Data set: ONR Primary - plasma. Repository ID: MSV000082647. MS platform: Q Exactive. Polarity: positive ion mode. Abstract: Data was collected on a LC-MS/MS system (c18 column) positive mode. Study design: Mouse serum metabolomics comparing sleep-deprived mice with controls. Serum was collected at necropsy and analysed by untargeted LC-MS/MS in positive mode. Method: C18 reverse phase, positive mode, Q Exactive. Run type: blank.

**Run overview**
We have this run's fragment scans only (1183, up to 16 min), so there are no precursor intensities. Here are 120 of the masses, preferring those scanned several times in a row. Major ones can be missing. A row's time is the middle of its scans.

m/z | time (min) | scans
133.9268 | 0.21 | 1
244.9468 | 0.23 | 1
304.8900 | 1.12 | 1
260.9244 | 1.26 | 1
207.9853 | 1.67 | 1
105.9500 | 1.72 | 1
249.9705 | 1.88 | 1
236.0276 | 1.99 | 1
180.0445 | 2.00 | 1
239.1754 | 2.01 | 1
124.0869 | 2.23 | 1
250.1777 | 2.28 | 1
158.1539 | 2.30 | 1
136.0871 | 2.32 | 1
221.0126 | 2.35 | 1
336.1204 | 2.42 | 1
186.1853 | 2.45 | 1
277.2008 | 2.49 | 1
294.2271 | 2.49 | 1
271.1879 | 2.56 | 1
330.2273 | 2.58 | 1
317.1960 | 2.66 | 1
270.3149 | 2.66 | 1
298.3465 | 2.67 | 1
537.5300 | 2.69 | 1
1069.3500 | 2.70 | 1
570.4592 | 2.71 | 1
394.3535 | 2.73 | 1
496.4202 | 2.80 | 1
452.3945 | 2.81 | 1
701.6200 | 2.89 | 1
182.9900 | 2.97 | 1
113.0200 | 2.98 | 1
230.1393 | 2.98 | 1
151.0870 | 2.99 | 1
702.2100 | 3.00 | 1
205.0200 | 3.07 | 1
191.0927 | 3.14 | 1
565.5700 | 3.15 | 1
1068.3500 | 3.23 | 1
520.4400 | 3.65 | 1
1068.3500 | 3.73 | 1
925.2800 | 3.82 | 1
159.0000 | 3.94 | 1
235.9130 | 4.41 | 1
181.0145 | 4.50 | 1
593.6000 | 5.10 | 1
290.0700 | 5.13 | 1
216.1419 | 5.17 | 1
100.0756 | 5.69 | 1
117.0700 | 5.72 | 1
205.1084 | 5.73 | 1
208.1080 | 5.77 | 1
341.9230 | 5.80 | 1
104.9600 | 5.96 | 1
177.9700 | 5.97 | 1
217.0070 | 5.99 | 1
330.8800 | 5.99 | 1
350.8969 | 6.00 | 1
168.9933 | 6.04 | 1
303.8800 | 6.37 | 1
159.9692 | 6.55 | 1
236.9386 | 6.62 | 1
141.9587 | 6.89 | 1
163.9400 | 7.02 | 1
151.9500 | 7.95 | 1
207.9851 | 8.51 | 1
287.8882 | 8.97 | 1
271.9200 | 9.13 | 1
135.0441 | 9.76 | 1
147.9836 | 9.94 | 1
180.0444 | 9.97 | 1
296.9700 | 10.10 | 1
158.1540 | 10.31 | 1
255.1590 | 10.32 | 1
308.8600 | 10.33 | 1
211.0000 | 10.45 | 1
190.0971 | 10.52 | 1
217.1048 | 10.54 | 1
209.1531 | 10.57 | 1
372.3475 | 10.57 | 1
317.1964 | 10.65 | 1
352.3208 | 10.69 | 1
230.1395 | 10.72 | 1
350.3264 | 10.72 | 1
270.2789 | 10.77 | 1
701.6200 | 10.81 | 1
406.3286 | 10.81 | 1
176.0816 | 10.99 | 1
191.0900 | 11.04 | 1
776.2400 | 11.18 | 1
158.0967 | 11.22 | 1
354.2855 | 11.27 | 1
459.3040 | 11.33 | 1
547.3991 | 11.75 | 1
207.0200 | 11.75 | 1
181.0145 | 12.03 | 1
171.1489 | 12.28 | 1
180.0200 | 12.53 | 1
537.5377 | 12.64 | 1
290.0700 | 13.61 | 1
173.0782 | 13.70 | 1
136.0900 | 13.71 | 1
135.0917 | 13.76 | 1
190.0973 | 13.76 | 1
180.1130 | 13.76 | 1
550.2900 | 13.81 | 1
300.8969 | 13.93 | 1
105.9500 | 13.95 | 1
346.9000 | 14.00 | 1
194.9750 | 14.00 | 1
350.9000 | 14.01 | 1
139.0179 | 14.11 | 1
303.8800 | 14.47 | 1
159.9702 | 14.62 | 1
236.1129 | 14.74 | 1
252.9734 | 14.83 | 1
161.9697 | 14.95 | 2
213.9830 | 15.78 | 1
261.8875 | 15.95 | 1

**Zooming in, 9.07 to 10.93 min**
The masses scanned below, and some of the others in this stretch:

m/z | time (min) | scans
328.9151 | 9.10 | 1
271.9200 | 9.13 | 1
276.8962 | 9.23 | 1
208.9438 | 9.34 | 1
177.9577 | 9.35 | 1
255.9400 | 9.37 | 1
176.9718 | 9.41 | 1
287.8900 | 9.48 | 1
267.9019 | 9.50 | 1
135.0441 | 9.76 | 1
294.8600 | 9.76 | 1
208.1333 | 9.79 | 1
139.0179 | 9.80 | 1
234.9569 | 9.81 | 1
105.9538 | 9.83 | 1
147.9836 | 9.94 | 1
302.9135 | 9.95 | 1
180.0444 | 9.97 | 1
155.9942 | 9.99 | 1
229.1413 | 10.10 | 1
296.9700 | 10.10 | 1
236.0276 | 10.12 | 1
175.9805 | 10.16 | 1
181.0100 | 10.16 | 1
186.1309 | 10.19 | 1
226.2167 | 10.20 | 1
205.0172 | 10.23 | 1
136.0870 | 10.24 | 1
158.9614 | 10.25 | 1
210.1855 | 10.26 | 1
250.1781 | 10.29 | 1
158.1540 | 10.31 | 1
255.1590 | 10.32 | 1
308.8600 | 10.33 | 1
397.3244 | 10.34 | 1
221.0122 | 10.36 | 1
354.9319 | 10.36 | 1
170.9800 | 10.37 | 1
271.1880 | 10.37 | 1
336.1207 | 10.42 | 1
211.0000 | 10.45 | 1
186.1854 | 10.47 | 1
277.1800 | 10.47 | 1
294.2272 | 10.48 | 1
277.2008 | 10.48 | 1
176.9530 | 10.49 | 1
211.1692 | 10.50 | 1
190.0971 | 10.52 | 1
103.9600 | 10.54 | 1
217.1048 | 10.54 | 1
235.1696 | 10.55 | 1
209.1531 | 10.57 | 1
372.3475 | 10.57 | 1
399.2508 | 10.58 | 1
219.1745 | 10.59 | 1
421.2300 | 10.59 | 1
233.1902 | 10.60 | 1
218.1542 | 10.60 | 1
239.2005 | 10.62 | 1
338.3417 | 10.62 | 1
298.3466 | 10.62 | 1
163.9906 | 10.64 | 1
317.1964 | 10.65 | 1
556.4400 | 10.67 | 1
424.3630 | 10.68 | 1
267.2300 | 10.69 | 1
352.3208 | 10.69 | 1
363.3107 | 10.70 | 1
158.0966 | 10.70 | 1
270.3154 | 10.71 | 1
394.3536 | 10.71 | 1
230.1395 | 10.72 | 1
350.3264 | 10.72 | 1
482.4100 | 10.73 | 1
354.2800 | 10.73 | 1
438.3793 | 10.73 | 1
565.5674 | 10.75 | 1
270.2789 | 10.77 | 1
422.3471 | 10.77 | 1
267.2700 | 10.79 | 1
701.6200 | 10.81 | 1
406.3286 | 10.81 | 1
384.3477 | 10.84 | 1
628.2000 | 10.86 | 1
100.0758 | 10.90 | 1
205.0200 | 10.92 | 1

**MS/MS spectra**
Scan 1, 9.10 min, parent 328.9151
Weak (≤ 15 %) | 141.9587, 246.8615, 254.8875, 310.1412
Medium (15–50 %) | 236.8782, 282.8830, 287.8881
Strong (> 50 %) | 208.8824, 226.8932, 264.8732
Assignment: Likely inorganic or metal-containing ion. Confidence 0.80.

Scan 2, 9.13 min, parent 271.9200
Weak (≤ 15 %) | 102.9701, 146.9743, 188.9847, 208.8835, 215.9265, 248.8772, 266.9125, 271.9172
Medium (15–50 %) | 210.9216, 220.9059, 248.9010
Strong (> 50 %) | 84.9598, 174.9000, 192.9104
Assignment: Likely inorganic or metal-containing ion. Confidence 0.80.

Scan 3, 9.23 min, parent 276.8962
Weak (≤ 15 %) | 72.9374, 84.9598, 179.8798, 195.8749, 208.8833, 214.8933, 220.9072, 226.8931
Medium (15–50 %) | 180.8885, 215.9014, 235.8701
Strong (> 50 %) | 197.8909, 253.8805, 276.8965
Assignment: Likely inorganic or metal-containing ion. Confidence 0.80.

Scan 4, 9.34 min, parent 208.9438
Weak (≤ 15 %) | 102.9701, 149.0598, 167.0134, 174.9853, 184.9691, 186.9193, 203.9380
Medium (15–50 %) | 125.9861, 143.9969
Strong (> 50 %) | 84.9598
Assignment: Likely inorganic or metal-containing ion. Confidence 0.80.

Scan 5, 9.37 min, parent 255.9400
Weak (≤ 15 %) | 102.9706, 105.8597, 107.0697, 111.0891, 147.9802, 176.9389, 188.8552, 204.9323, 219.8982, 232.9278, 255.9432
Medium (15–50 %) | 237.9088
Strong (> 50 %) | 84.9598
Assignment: Likely inorganic or metal-containing ion. Confidence 0.80.

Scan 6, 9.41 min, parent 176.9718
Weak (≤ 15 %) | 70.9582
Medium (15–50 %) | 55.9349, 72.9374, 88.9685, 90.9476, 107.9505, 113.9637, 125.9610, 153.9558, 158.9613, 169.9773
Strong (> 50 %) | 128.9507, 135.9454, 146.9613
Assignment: Likely inorganic or metal-containing ion. Confidence 0.80.

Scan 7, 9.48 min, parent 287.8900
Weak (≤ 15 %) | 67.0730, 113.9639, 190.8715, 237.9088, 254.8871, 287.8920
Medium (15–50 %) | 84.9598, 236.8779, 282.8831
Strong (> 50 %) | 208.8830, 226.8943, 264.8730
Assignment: Likely inorganic or metal-containing ion. Confidence 0.80.

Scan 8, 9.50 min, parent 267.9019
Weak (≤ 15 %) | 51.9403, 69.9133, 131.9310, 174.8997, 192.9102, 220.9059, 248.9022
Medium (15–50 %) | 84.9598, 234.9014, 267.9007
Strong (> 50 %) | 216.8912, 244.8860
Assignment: Likely inorganic or metal-containing ion. Confidence 0.80.

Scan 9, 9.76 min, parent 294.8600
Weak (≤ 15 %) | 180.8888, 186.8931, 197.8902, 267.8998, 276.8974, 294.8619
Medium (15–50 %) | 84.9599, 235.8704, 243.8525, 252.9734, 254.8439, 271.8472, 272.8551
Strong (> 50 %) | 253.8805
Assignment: Likely inorganic or metal-containing ion. Confidence 0.80.

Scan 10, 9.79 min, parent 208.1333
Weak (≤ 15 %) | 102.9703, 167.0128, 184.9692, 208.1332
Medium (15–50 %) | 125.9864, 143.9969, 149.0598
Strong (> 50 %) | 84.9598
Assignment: Best ion formula, uncertain: C12H18NO2+. Some main peaks are unassigned, so the spectrum may be mixed.

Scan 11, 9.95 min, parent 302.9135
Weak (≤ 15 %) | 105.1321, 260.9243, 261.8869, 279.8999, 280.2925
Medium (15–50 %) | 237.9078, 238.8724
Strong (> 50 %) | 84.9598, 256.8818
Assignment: Likely inorganic or metal-containing ion. Confidence 0.80.

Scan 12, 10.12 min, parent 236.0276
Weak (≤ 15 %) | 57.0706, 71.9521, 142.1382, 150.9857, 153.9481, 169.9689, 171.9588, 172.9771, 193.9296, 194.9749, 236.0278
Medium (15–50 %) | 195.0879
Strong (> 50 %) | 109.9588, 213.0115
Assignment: Likely inorganic or metal-containing ion. Confidence 0.80.

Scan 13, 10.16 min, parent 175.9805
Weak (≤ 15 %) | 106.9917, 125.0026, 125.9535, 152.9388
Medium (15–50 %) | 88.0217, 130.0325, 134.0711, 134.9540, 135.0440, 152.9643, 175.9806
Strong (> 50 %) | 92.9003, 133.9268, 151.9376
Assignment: Likely inorganic or metal-containing ion. Confidence 0.80.

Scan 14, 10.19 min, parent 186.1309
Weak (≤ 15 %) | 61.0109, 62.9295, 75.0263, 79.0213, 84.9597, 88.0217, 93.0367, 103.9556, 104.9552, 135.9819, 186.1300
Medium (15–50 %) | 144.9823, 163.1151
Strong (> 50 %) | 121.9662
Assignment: Best ion formula, uncertain: C10H20NS+. Some main peaks are unassigned, so the spectrum may be mixed.

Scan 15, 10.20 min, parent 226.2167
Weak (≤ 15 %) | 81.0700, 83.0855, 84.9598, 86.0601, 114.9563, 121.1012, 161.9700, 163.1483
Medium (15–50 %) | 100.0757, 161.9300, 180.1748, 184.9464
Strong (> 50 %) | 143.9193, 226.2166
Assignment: Best ion formula, uncertain: C14H28NO+. This spectrum alone may not be enough to confirm it.

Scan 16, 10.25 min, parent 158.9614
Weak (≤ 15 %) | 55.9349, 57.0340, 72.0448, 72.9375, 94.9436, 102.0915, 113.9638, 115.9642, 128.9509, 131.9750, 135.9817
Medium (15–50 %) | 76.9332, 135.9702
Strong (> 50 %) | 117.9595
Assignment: Likely salt cluster ion. Confidence 0.80.

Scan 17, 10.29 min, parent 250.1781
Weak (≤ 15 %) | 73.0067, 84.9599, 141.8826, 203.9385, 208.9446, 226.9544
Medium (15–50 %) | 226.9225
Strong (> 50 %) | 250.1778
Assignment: Likely inorganic or metal-containing ion. Confidence 0.80.

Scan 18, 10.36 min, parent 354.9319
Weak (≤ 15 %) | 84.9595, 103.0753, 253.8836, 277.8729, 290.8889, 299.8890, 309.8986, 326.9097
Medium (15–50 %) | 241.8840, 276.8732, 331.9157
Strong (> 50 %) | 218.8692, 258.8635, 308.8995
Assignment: Likely inorganic or metal-containing ion. Confidence 0.80.

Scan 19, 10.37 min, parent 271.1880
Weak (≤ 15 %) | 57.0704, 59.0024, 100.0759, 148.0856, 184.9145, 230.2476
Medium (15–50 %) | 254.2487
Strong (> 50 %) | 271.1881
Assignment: Composition C13H28NaO4+; not identified further. Another ion of the same compound would help confirm this.

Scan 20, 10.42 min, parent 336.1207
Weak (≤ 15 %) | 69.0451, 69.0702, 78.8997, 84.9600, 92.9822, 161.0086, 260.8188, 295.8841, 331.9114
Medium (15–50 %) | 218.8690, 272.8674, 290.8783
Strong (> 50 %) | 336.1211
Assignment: No formula scored well. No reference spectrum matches.

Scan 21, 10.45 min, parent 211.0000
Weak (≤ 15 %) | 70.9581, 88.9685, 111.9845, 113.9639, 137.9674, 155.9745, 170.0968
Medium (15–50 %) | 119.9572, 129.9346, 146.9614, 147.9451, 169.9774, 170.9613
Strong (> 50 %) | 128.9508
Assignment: Likely inorganic or metal-containing ion. Confidence 0.80.

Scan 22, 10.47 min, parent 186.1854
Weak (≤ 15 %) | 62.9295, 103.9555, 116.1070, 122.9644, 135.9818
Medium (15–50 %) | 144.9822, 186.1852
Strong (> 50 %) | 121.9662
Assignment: Best ion formula, uncertain: C11H24NO+. This spectrum alone may not be enough to confirm it. Some main peaks are unassigned, so the spectrum may be mixed.

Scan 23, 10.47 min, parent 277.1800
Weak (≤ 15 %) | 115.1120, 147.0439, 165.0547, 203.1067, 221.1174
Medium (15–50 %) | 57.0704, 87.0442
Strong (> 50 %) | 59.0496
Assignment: [M+H]+ of C17H24O3; best candidate, uncertain: 3,5-Di-tert-butyl-4-hydroxycinnamic acid, (E)-, CC(C)(C)c1cc(C=CC(=O)O)cc(C(C)(C)C)c1O. Confidence 0.67.
Peak formulas, by exact mass: 221.1174: C13H17O3+ loss of C4H8; 165.0547: C9H9O3+ loss of C8H16; 147.0439: C9H7O2+ loss of C8H18O; 87.0442: C4H7O2+ loss of C13H18O; 59.0496: C3H7O+; 57.0704: C4H9+
Possible structures for C17H24O3 [M+H]+ (probability): 3,5-Di-tert-butyl-4-hydroxycinnamic acid, (E)-, CC(C)(C)c1cc(C=CC(=O)O)cc(C(C)(C)C)c1O (0.67); something else (0.33)

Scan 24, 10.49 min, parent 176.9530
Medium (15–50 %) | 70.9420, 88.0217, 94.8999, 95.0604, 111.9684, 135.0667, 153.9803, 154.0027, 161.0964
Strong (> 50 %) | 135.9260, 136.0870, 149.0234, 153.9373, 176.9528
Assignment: No formula scored well. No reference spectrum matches.

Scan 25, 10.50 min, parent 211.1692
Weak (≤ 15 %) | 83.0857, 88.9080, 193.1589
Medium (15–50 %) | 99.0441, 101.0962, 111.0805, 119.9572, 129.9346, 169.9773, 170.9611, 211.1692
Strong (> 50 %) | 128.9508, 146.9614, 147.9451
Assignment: Best ion formula, uncertain: C13H23O2+. This spectrum alone may not be enough to confirm it. Some main peaks are unassigned, so the spectrum may be mixed.

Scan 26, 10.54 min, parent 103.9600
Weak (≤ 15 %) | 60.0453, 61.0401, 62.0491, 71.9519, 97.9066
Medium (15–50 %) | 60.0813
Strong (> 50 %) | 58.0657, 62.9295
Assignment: No formula scored well. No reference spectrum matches.

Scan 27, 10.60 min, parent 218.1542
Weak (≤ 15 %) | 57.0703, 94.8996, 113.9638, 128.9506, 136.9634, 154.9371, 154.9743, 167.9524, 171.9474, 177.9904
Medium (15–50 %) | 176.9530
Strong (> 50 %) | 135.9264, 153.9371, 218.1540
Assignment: Best ion formula, uncertain: C14H20NO+. This spectrum alone may not be enough to confirm it. Some main peaks are unassigned, so the spectrum may be mixed.

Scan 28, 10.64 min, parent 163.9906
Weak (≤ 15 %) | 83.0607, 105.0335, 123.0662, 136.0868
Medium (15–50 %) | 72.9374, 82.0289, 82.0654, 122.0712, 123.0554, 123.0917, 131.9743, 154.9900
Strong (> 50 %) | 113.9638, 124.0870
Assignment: No formula scored well. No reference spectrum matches.

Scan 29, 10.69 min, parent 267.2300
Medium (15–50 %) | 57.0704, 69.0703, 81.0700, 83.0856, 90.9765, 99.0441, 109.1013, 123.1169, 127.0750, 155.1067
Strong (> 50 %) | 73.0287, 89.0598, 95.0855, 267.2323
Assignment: Best ion formula, uncertain: C17H31O2+. This spectrum alone may not be enough to confirm it. Confidence 0.71.
Peak formulas, by exact mass: 267.2323: C17H31O2+ precursor; 155.1067: C9H15O2+ loss of C8H16; 127.0750: C7H11O2+ loss of C10H20; 123.1169: C9H15+ loss of C8H16O2; 109.1013: C8H13+ loss of C9H18O2; 99.0441: C5H7O2+ loss of C12H24; 95.0855: C7H11+ loss of C10H20O2; 83.0856: C6H11+ loss of C11H20O2; 81.0700: C6H9+ loss of C11H22O2; 73.0287: C3H5O2+ loss of C14H26; 69.0703: C5H9+ loss of C12H22O2; 57.0704: C4H9+

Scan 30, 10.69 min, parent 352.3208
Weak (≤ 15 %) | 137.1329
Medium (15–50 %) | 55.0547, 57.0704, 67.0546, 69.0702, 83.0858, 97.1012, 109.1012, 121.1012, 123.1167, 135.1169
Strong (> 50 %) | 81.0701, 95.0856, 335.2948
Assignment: Ion C22H42NO2+, likely [M+NH4]+ of C22H38O2; structure open. Confidence 0.90. Class: Fatty Acyls.
Peak formulas, by exact mass: 335.2948: C22H39O2+ loss of NH3; 137.1329: C10H17+; 135.1169: C10H15+; 123.1167: C9H15+; 121.1012: C9H13+; 109.1012: C8H13+; 97.1012: C7H13+; 95.0856: C7H11+; 83.0858: C6H11+; 81.0701: C6H9+; 69.0702: C5H9+; 67.0546: C5H7+; 57.0704: C4H9+; 55.0547: C4H7+

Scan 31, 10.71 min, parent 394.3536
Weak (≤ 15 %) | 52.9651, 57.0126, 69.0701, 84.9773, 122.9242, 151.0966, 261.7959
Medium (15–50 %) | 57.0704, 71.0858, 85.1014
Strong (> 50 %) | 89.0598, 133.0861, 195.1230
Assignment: Ion C21H48NO5+, likely [M+NH4]+ of C21H44O5; structure open. Confidence 0.96. Class: Organooxygen compounds.
Peak formulas, by exact mass: 195.1230: C8H19O5+ loss of C13H29N; 151.0966: C6H15O4+; 85.1014: C6H13+; 71.0858: C5H11+; 69.0701: C5H9+; 57.0704: C4H9+

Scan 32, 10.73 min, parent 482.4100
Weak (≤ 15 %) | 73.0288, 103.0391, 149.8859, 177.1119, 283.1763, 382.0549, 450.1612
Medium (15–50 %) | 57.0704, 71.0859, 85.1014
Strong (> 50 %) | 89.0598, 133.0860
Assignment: Ion C25H56NO7+, likely [M+NH4]+ of C25H52O7; structure open. Confidence 0.97. Class: Organooxygen compounds.
Peak formulas, by exact mass: 283.1763: C12H27O7+ loss of C13H29N; 85.1014: C6H13+; 71.0859: C5H11+; 57.0704: C4H9+

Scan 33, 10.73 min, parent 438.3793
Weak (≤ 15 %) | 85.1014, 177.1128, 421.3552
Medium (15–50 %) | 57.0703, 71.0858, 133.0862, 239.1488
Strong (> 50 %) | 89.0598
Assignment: Ion C23H52NO6+, likely [M+NH4]+ of C23H48O6; structure open. Confidence 0.98. Class: Organooxygen compounds.
Peak formulas, by exact mass: 421.3552: C23H49O6+ loss of NH3; 239.1488: C10H23O6+ loss of C13H29N; 85.1014: C6H13+; 71.0858: C5H11+; 57.0703: C4H9+

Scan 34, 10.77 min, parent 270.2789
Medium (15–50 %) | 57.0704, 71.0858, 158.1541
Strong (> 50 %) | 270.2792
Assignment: Composition C17H36NO+; not identified further. Confidence 1.00.
Peak formulas, by exact mass: 270.2792: C17H36NO+ precursor; 158.1541: C9H20NO+ loss of C8H16; 71.0858: C5H11+ loss of C12H25NO; 57.0704: C4H9+

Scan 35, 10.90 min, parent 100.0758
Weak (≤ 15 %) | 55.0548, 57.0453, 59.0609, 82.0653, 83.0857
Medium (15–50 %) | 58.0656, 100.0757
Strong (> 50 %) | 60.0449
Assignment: Composition C5H10NO+; not identified further. Confidence 1.00.
Peak formulas, by exact mass: 100.0757: C5H10NO+ precursor; 82.0653: C5H8N+ loss of H2O; 60.0449: C2H6NO+ loss of C3H4; 58.0656: C3H8N+ loss of C2H2O; 55.0548: C4H7+ loss of CH3NO

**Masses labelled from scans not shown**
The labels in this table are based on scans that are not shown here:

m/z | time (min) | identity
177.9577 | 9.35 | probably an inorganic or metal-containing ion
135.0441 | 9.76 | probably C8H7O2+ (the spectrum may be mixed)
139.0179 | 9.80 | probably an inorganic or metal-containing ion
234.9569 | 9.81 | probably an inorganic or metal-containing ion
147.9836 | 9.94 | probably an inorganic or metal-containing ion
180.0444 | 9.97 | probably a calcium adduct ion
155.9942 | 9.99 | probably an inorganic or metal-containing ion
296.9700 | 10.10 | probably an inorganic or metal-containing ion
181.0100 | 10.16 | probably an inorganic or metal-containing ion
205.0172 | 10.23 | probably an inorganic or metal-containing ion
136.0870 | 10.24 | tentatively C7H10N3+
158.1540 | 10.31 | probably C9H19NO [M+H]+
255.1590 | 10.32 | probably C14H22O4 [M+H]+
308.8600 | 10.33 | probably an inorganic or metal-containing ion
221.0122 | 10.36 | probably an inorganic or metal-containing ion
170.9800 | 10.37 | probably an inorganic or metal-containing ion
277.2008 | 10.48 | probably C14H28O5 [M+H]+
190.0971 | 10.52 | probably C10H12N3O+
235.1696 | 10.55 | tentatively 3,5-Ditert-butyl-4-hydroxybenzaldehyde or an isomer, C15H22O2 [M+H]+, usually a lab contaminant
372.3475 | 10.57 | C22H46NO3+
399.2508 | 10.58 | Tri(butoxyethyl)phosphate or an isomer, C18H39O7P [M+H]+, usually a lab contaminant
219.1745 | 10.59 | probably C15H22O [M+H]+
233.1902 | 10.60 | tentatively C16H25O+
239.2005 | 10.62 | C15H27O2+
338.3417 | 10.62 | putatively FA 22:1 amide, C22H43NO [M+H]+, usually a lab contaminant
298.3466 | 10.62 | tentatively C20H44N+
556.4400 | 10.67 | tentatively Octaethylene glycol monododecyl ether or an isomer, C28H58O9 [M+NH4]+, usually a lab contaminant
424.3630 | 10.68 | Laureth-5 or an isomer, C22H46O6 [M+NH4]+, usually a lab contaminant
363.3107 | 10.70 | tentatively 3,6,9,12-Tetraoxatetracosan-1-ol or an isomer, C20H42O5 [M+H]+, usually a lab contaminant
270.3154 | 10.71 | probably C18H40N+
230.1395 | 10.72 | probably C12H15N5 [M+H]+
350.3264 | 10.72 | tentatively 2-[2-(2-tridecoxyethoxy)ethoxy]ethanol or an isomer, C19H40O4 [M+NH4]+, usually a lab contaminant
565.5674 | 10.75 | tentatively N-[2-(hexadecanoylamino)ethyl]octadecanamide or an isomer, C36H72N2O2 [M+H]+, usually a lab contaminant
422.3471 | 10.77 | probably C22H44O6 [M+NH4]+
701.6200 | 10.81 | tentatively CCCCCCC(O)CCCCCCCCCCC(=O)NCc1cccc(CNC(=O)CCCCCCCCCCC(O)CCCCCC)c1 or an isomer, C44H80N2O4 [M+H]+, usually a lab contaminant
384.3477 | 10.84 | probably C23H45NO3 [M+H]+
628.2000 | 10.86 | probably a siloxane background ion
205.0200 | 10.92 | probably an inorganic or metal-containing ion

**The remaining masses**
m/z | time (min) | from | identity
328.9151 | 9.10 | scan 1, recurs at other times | probably an inorganic or metal-containing ion (perhaps background, or a peak's tail)
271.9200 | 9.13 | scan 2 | probably an inorganic or metal-containing ion
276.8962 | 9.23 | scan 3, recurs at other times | probably an inorganic or metal-containing ion (perhaps background, or a peak's tail)
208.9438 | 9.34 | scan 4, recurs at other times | probably an inorganic or metal-containing ion (perhaps background, or a peak's tail)
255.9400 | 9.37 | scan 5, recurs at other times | probably an inorganic or metal-containing ion (perhaps background, or a peak's tail)
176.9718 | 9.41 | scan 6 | probably an inorganic or metal-containing ion
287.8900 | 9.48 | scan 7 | probably an inorganic or metal-containing ion
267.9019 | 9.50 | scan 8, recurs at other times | probably an inorganic or metal-containing ion (perhaps background, or a peak's tail)
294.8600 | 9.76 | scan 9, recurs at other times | probably an inorganic or metal-containing ion (perhaps background, or a peak's tail)
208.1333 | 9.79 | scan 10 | tentatively C12H18NO2+ (the spectrum may be mixed)
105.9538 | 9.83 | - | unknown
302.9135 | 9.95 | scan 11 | probably an inorganic or metal-containing ion
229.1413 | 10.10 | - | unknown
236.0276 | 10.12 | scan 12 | probably an inorganic or metal-containing ion
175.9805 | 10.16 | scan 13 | probably an inorganic or metal-containing ion
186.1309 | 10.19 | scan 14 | tentatively C10H20NS+ (the spectrum may be mixed)
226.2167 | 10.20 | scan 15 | tentatively C14H28NO+
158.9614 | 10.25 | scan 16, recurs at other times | probably a salt cluster ion (perhaps background, or a peak's tail)
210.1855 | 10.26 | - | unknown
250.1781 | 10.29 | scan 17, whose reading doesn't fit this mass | unknown
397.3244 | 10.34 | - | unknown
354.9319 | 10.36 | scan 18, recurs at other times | probably an inorganic or metal-containing ion (perhaps background, or a peak's tail)
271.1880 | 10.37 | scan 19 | probably C13H28NaO4+
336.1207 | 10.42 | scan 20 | unknown
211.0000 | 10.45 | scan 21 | probably an inorganic or metal-containing ion
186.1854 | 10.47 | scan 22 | tentatively C11H24NO+ (the spectrum may be mixed)
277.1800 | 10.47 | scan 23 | tentatively 3,5-Di-tert-butyl-4-hydroxycinnamic acid, (E)-, C17H24O3 [M+H]+, usually a lab contaminant
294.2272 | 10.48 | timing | probably [M+NH4]+ of the molecule that gives 277.2008 (C14H28O5)
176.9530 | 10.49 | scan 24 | unknown
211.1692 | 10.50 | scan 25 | tentatively C13H23O2+ (the spectrum may be mixed)
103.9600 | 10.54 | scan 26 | unknown
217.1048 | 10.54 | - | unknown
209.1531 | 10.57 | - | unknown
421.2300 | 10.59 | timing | probably [M+Na]+ of the molecule that gives 399.2508 (Tri(butoxyethyl)phosphate or an isomer), usually a lab contaminant
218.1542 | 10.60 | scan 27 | tentatively C14H20NO+ (the spectrum may be mixed)
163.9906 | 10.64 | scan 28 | unknown
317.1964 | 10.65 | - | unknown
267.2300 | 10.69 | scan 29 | tentatively C17H31O2+
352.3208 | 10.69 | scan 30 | probably C22H38O2 [M+NH4]+
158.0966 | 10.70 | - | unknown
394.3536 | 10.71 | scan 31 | probably C21H44O5 [M+NH4]+
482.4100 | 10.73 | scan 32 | probably C25H52O7 [M+NH4]+
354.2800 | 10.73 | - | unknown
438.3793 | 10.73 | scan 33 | probably C23H48O6 [M+NH4]+
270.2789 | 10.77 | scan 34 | C17H36NO+
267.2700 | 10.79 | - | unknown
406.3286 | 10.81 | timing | probably [M+Na]+ of the molecule that gives 384.3477 (C23H45NO3)
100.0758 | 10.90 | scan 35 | C5H10NO+

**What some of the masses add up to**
- At 10.48 min, 2 masses probably come from one molecule, C14H28O5: 277.2008 [M+H]+ and 294.2272 [M+NH4]+.
- At 10.58 min, 2 masses probably come from one molecule, Tri(butoxyethyl)phosphate or an isomer (C18H39O7P), usually a lab contaminant: 399.2508 [M+H]+ and 421.2300 [M+Na]+.
- At 10.84 min, 2 masses probably come from one molecule, C23H45NO3: 384.3477 [M+H]+ and 406.3286 [M+Na]+.